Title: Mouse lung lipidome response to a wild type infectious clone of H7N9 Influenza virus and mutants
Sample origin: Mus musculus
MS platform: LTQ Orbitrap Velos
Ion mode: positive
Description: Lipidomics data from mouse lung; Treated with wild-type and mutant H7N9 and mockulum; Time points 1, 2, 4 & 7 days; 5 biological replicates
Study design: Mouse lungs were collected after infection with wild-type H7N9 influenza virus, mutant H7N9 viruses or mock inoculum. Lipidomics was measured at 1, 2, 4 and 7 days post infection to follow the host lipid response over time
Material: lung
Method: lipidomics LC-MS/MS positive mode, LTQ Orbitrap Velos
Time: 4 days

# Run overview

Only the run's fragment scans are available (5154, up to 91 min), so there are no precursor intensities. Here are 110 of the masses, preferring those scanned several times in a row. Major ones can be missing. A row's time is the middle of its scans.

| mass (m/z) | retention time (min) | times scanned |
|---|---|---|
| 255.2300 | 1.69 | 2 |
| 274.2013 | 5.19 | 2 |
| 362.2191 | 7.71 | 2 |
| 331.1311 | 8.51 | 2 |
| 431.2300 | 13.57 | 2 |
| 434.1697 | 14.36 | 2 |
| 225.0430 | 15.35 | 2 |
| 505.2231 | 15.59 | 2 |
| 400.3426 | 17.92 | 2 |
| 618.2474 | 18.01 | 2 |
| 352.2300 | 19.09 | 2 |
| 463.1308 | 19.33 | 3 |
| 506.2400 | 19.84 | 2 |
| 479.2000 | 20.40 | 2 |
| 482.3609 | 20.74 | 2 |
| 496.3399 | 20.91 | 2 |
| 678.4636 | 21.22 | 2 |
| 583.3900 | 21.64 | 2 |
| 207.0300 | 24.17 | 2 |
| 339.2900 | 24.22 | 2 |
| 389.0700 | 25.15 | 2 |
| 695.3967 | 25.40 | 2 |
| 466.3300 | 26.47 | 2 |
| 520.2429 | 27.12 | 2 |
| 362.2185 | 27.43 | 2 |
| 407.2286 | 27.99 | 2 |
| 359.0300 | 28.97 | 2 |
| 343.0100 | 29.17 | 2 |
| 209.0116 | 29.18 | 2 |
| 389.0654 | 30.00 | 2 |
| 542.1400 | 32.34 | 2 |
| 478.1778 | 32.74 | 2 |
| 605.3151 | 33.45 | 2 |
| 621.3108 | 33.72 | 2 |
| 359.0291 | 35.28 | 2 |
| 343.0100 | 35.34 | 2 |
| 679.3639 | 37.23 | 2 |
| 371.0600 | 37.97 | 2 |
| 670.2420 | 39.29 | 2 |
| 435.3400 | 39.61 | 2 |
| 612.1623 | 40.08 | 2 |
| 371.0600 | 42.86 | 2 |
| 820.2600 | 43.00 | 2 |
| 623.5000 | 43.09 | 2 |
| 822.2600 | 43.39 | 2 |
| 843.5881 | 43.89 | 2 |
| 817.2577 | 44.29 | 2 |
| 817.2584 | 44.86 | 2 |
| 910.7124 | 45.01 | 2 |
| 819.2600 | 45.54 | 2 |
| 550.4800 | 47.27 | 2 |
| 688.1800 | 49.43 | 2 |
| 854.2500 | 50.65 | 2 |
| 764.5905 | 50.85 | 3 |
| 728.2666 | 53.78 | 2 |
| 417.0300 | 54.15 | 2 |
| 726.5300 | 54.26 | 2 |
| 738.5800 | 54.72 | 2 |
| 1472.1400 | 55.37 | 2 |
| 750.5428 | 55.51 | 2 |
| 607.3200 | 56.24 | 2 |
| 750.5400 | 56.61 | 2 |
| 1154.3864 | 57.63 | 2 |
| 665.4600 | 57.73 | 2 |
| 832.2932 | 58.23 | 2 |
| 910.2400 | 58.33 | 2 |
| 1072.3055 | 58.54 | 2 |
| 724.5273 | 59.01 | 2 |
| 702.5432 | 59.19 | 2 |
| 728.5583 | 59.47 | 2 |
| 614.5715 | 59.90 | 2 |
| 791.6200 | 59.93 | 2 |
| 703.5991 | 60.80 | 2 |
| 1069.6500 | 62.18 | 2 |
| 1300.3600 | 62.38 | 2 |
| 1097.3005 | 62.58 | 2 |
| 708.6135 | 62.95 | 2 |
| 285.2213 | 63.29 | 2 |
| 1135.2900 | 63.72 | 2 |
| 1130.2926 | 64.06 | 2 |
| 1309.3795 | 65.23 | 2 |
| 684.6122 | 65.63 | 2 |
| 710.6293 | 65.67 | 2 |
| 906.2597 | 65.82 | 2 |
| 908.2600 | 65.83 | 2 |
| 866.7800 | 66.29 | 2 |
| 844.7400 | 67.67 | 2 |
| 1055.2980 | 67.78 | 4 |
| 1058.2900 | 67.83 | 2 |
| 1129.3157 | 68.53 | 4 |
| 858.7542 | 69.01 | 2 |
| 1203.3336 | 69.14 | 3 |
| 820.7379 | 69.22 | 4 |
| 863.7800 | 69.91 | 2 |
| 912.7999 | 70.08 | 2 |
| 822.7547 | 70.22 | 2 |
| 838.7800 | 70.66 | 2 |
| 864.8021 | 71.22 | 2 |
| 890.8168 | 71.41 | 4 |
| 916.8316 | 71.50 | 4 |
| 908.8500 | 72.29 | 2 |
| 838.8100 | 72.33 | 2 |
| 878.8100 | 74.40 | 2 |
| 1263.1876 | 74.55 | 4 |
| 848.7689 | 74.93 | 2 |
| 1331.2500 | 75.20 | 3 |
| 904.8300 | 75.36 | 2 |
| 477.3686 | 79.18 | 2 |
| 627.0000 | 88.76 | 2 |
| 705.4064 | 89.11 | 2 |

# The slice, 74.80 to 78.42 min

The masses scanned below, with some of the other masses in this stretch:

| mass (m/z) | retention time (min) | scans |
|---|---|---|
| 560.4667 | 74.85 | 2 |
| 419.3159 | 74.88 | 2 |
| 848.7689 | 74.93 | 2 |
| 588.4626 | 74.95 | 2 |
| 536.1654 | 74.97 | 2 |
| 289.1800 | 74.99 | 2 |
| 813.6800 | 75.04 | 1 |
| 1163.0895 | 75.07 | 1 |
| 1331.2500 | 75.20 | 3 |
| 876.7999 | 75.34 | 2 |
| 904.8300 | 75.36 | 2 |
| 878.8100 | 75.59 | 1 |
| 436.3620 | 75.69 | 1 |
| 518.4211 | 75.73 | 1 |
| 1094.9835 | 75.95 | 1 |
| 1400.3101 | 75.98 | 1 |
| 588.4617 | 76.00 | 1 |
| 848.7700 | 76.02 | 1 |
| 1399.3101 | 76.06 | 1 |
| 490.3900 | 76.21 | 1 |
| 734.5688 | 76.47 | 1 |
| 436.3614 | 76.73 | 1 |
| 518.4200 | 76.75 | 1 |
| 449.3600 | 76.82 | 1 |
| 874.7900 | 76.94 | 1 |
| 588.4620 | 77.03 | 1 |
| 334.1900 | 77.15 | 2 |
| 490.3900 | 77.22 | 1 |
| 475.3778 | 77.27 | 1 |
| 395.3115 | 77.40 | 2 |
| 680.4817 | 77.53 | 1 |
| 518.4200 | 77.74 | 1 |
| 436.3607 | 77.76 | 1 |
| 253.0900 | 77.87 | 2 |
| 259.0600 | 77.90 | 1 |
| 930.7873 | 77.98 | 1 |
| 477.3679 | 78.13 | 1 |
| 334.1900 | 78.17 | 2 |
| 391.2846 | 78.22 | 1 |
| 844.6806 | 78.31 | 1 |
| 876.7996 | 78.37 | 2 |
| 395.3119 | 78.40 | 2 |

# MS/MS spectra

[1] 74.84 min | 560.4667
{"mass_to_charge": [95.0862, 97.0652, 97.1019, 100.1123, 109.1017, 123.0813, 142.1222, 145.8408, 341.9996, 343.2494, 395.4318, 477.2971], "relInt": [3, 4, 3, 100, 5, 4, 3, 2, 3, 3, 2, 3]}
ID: The ion is C35H62NO4+.
Annotated peaks: 97.0652 C6H9O+; 100.1123 C6H14N+; 109.1017 C8H13+

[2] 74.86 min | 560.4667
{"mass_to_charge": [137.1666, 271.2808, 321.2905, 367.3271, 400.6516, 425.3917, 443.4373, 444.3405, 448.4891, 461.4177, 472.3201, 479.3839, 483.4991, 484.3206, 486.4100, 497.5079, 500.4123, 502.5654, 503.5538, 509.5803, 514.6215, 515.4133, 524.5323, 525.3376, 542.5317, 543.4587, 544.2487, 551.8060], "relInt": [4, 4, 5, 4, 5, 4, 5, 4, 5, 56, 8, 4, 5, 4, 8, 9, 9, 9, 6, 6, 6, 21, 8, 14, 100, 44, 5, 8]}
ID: The ion is C35H62NO4+. This scan alone may not settle the call.

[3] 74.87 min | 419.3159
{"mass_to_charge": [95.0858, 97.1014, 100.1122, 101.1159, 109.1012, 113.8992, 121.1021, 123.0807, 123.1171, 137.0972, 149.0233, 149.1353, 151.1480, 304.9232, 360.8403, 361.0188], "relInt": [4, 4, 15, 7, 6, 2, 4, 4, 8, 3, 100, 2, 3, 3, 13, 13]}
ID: Likely formula C26H42O4 ([M+H]+, ion C26H43O4+). Likely class: Benzene and substituted derivatives.
Annotated peaks: 109.1012 C8H13+; 123.0807 C8H11O+; 123.1171 C9H15+; 149.0233 C8H5O3+

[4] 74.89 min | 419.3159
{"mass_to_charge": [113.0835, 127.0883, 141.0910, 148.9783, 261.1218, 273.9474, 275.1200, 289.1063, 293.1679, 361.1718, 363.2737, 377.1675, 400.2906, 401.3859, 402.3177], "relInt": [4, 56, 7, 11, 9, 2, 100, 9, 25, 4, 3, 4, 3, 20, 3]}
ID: The ion is C26H43O4+. This scan alone may not settle the call. Much of the strong signal is not assigned to this ion.

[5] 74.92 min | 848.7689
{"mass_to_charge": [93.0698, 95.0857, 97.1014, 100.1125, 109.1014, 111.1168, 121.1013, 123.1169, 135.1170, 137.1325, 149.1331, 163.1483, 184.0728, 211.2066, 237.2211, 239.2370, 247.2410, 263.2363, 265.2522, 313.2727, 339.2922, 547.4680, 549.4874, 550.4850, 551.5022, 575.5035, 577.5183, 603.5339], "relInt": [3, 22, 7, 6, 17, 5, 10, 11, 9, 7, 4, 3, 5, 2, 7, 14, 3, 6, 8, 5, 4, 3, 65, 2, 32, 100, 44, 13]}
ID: Lipid: TG 50:2 (C53H98O6, [M+NH4]+).
Annotated peaks: 95.0857 C7H11+; 97.1014 C7H13+; 100.1125 C6H14N+; 109.1014 C8H13+; 111.1168 C8H15+; 121.1013 C9H13+; 123.1169 C9H15+; 135.1170 C10H15+; 137.1325 C10H17+; 149.1331 C11H17+; 237.2211 C16H29O+; 239.2370 C16H31O+; 263.2363 C18H31O+; 265.2522 C18H33O+; 313.2727 C19H37O3+; 549.4874 C35H65O4+; 551.5022 C35H67O4+; 575.5035 C37H67O4+; 577.5183 C37H69O4+; 603.5339 C39H71O4+

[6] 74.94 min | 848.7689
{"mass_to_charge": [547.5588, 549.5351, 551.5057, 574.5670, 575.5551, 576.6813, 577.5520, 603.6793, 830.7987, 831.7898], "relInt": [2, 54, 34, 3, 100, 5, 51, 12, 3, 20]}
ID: The ion is C53H102NO6+. This scan alone may not settle the call.

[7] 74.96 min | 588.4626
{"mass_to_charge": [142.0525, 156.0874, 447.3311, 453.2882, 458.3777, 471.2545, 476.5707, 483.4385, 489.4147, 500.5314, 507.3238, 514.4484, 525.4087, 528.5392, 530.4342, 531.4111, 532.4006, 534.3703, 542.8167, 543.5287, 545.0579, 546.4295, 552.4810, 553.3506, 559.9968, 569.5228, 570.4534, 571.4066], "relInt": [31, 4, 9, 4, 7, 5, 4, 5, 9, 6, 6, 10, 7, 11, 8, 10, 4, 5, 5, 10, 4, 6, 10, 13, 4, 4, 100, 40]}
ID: Tentative composition C36H62NO5+.

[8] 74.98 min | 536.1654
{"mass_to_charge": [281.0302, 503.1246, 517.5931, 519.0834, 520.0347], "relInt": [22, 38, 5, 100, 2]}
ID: Likely siloxane background ion. This scan alone may not settle the call.

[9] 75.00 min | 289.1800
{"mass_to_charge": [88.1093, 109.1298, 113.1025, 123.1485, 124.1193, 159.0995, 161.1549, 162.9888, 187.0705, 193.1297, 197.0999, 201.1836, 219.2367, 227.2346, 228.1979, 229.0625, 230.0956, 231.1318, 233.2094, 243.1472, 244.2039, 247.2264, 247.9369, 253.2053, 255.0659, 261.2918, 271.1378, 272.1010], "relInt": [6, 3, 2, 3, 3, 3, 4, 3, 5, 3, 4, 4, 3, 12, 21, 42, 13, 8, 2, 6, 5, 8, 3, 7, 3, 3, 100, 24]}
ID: Tentative composition C18H25O3+. This scan alone may not settle the call. Much of the strong signal is not assigned to this ion.

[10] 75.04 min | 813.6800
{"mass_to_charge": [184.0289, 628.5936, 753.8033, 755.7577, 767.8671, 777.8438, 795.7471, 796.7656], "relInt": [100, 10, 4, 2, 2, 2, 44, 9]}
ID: Tentatively the lipid SM 42:2;O2 (C47H93N2O6P, [M+H]+). This scan alone may not settle the call.
Annotated peaks: 184.0289 C8H9O3P+•

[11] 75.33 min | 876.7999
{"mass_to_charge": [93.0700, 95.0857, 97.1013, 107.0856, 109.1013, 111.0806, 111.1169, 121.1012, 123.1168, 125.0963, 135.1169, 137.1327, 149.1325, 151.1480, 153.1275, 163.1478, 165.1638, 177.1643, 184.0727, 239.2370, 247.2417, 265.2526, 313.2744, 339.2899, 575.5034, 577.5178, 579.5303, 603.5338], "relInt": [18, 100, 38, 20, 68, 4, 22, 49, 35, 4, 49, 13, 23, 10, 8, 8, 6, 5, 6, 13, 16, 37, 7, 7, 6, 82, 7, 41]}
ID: Level 3: TG 52:2 | C55H102O6 | [M+NH4]+.
Annotated peaks: 93.0700 C7H9+; 95.0857 C7H11+; 97.1013 C7H13+; 107.0856 C8H11+; 109.1013 C8H13+; 111.0806 C7H11O+; 111.1169 C8H15+; 121.1012 C9H13+; 123.1168 C9H15+; 135.1169 C10H15+; 137.1327 C10H17+; 149.1325 C11H17+; 151.1480 C11H19+; 153.1275 C10H17O+; 163.1478 C12H19+; 165.1638 C12H21+; 177.1643 C13H21+; 239.2370 C16H31O+; 247.2417 C18H31+; 265.2526 C18H33O+; 313.2744 C19H37O3+; 339.2899 C21H39O3+; 575.5034 C37H67O4+; 577.5178 C37H69O4+; 603.5338 C39H71O4+

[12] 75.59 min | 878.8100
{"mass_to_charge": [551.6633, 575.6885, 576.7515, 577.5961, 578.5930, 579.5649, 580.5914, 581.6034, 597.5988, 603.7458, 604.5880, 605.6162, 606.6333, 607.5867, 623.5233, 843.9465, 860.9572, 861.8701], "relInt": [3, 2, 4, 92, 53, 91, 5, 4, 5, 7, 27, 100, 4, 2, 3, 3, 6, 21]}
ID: Tentative composition C55H106NO6+. The selected precursor is its M+2 isotope peak.

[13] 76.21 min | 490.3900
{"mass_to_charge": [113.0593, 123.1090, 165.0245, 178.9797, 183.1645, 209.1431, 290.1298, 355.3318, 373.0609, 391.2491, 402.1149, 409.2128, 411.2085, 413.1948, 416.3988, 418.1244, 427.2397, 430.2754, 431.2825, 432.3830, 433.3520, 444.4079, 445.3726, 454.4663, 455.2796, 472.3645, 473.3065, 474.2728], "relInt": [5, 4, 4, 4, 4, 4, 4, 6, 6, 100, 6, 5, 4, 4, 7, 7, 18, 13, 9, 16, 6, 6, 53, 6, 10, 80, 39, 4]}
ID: Tentative composition C30H52NO4+. This scan alone may not settle the call. Much of the strong signal is not assigned to this ion.

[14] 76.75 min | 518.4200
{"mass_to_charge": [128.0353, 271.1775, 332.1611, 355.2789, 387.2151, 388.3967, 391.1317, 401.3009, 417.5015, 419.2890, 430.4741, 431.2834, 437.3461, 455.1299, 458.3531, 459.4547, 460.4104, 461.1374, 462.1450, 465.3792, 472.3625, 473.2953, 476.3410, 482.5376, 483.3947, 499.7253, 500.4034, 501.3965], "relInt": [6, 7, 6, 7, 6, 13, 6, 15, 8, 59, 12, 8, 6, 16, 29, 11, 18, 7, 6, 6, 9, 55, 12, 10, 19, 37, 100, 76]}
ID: Tentative composition C32H56NO4+.

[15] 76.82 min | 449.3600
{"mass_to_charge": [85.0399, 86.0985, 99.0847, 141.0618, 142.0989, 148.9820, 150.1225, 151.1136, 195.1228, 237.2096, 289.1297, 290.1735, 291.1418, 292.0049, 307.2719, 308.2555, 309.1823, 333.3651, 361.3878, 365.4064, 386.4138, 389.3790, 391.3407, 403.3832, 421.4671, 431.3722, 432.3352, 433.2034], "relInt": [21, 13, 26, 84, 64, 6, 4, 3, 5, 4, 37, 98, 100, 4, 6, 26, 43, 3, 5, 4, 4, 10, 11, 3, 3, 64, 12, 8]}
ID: Mass differences fit NH3 to 432.3352. By mass alone: 85.0399 C3H5N2O+.

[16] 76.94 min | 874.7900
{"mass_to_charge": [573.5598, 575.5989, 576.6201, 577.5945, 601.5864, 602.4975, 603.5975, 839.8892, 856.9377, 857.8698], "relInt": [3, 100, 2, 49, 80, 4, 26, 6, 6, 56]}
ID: Tentative composition C55H104NO6+.
Annotated peaks: 577.5945 C39H77O2+

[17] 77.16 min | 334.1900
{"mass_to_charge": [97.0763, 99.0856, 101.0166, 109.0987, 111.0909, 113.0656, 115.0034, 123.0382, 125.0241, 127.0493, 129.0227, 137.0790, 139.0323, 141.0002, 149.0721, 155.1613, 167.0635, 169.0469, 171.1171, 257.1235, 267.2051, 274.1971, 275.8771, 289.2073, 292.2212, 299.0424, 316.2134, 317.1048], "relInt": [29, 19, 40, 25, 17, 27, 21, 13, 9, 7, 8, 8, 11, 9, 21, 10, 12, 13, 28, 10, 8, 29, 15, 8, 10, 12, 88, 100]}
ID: By mass alone: 171.1171 C13H15+, 125.0241 C6H5O3+, 115.0034 C4H3O4+, 97.0763 C5H9N2+.

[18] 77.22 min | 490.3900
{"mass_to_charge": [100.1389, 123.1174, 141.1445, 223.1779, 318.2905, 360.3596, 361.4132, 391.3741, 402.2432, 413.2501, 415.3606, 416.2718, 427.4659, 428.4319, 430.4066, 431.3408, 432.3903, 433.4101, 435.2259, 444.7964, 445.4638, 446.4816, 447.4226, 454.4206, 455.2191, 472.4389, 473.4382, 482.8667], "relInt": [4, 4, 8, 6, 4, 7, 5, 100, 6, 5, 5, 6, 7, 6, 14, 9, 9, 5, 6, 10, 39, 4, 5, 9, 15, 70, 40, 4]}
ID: Tentative composition C30H52NO4+. This scan alone may not settle the call. Much of the strong signal is not assigned to this ion.

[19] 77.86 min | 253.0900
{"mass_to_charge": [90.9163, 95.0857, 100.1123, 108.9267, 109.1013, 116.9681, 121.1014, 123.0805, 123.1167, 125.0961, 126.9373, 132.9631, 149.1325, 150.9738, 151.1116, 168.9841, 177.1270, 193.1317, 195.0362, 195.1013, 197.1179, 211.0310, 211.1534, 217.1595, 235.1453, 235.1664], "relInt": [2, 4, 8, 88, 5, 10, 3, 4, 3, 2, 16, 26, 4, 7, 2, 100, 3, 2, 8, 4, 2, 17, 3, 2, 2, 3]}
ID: By mass alone: 109.1013 C8H13+.

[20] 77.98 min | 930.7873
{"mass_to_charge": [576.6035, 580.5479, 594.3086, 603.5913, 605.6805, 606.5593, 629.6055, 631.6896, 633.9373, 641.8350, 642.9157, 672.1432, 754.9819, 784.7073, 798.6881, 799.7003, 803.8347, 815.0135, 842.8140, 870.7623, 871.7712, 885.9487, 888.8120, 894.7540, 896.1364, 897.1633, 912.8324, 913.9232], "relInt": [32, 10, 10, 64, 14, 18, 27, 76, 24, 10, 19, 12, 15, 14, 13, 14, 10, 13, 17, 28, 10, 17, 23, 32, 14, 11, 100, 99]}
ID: Tentative composition C54H109NO8P+.

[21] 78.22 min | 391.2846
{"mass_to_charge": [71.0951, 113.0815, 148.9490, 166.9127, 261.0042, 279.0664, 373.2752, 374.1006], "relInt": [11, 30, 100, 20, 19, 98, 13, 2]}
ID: Mass differences fit H2O to 373.2752. By mass alone: 113.0815 C4H9N4+.

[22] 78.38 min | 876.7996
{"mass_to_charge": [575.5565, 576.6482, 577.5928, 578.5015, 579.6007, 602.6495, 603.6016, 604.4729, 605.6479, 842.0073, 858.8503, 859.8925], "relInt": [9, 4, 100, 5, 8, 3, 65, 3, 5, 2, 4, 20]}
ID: Tentative composition C55H106NO6+.
Annotated peaks: 576.6482 C40H82N+; 577.5928 C39H77O2+

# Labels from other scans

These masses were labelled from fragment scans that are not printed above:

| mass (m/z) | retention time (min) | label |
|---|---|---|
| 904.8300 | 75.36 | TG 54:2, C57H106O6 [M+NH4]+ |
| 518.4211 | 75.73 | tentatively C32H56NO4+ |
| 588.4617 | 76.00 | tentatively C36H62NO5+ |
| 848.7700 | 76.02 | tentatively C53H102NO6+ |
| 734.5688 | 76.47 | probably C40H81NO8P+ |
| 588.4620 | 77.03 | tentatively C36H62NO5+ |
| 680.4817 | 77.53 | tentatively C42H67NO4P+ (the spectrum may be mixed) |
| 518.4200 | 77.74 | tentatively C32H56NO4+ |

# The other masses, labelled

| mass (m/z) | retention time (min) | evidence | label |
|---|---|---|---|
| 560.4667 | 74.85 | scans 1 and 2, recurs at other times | C35H62NO4+ (perhaps background, or a peak's tail) |
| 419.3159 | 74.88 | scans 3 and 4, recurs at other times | probably C26H42O4 [M+H]+ (perhaps background, or a peak's tail) |
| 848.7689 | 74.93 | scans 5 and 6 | TG 50:2, C53H98O6 [M+NH4]+ |
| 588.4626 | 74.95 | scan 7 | tentatively C36H62NO5+ |
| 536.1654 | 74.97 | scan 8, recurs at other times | probably a siloxane background ion (perhaps background, or a peak's tail) |
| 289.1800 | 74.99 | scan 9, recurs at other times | tentatively C18H25O3+ (the spectrum may be mixed) (perhaps background, or a peak's tail) |
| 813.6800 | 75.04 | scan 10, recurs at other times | tentatively SM 42:2;O2, C47H93N2O6P [M+H]+ (perhaps background, or a peak's tail) |
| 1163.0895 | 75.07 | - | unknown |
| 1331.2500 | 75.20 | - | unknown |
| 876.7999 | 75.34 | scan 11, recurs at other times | TG 52:2, C55H102O6 [M+NH4]+ (perhaps background, or a peak's tail) |
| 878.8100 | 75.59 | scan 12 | perhaps an isotope peak of C55H106NO6+ |
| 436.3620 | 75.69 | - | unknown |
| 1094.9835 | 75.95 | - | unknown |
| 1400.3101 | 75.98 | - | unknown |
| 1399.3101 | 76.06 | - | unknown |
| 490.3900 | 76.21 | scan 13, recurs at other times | tentatively C30H52NO4+ (the spectrum may be mixed) (perhaps background, or a peak's tail) |
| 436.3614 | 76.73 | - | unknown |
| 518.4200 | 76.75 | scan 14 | tentatively C32H56NO4+ |
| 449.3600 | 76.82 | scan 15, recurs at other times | unknown (perhaps background, or a peak's tail) |
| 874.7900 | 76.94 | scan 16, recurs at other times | tentatively C55H104NO6+ (perhaps background, or a peak's tail) |
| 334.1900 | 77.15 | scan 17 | unknown |
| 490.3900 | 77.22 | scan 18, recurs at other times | tentatively C30H52NO4+ (the spectrum may be mixed) (perhaps background, or a peak's tail) |
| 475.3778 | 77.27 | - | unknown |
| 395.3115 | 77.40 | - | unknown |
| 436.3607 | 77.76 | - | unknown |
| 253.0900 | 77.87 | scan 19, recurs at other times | unknown (perhaps background, or a peak's tail) |
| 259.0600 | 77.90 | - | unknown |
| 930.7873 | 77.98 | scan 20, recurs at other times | tentatively C54H109NO8P+ (perhaps background, or a peak's tail) |
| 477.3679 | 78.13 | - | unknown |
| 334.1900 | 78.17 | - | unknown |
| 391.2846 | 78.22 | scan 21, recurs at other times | unknown (perhaps background, or a peak's tail) |
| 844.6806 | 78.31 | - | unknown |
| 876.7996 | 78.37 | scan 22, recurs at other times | tentatively C55H106NO6+ (perhaps background, or a peak's tail) |
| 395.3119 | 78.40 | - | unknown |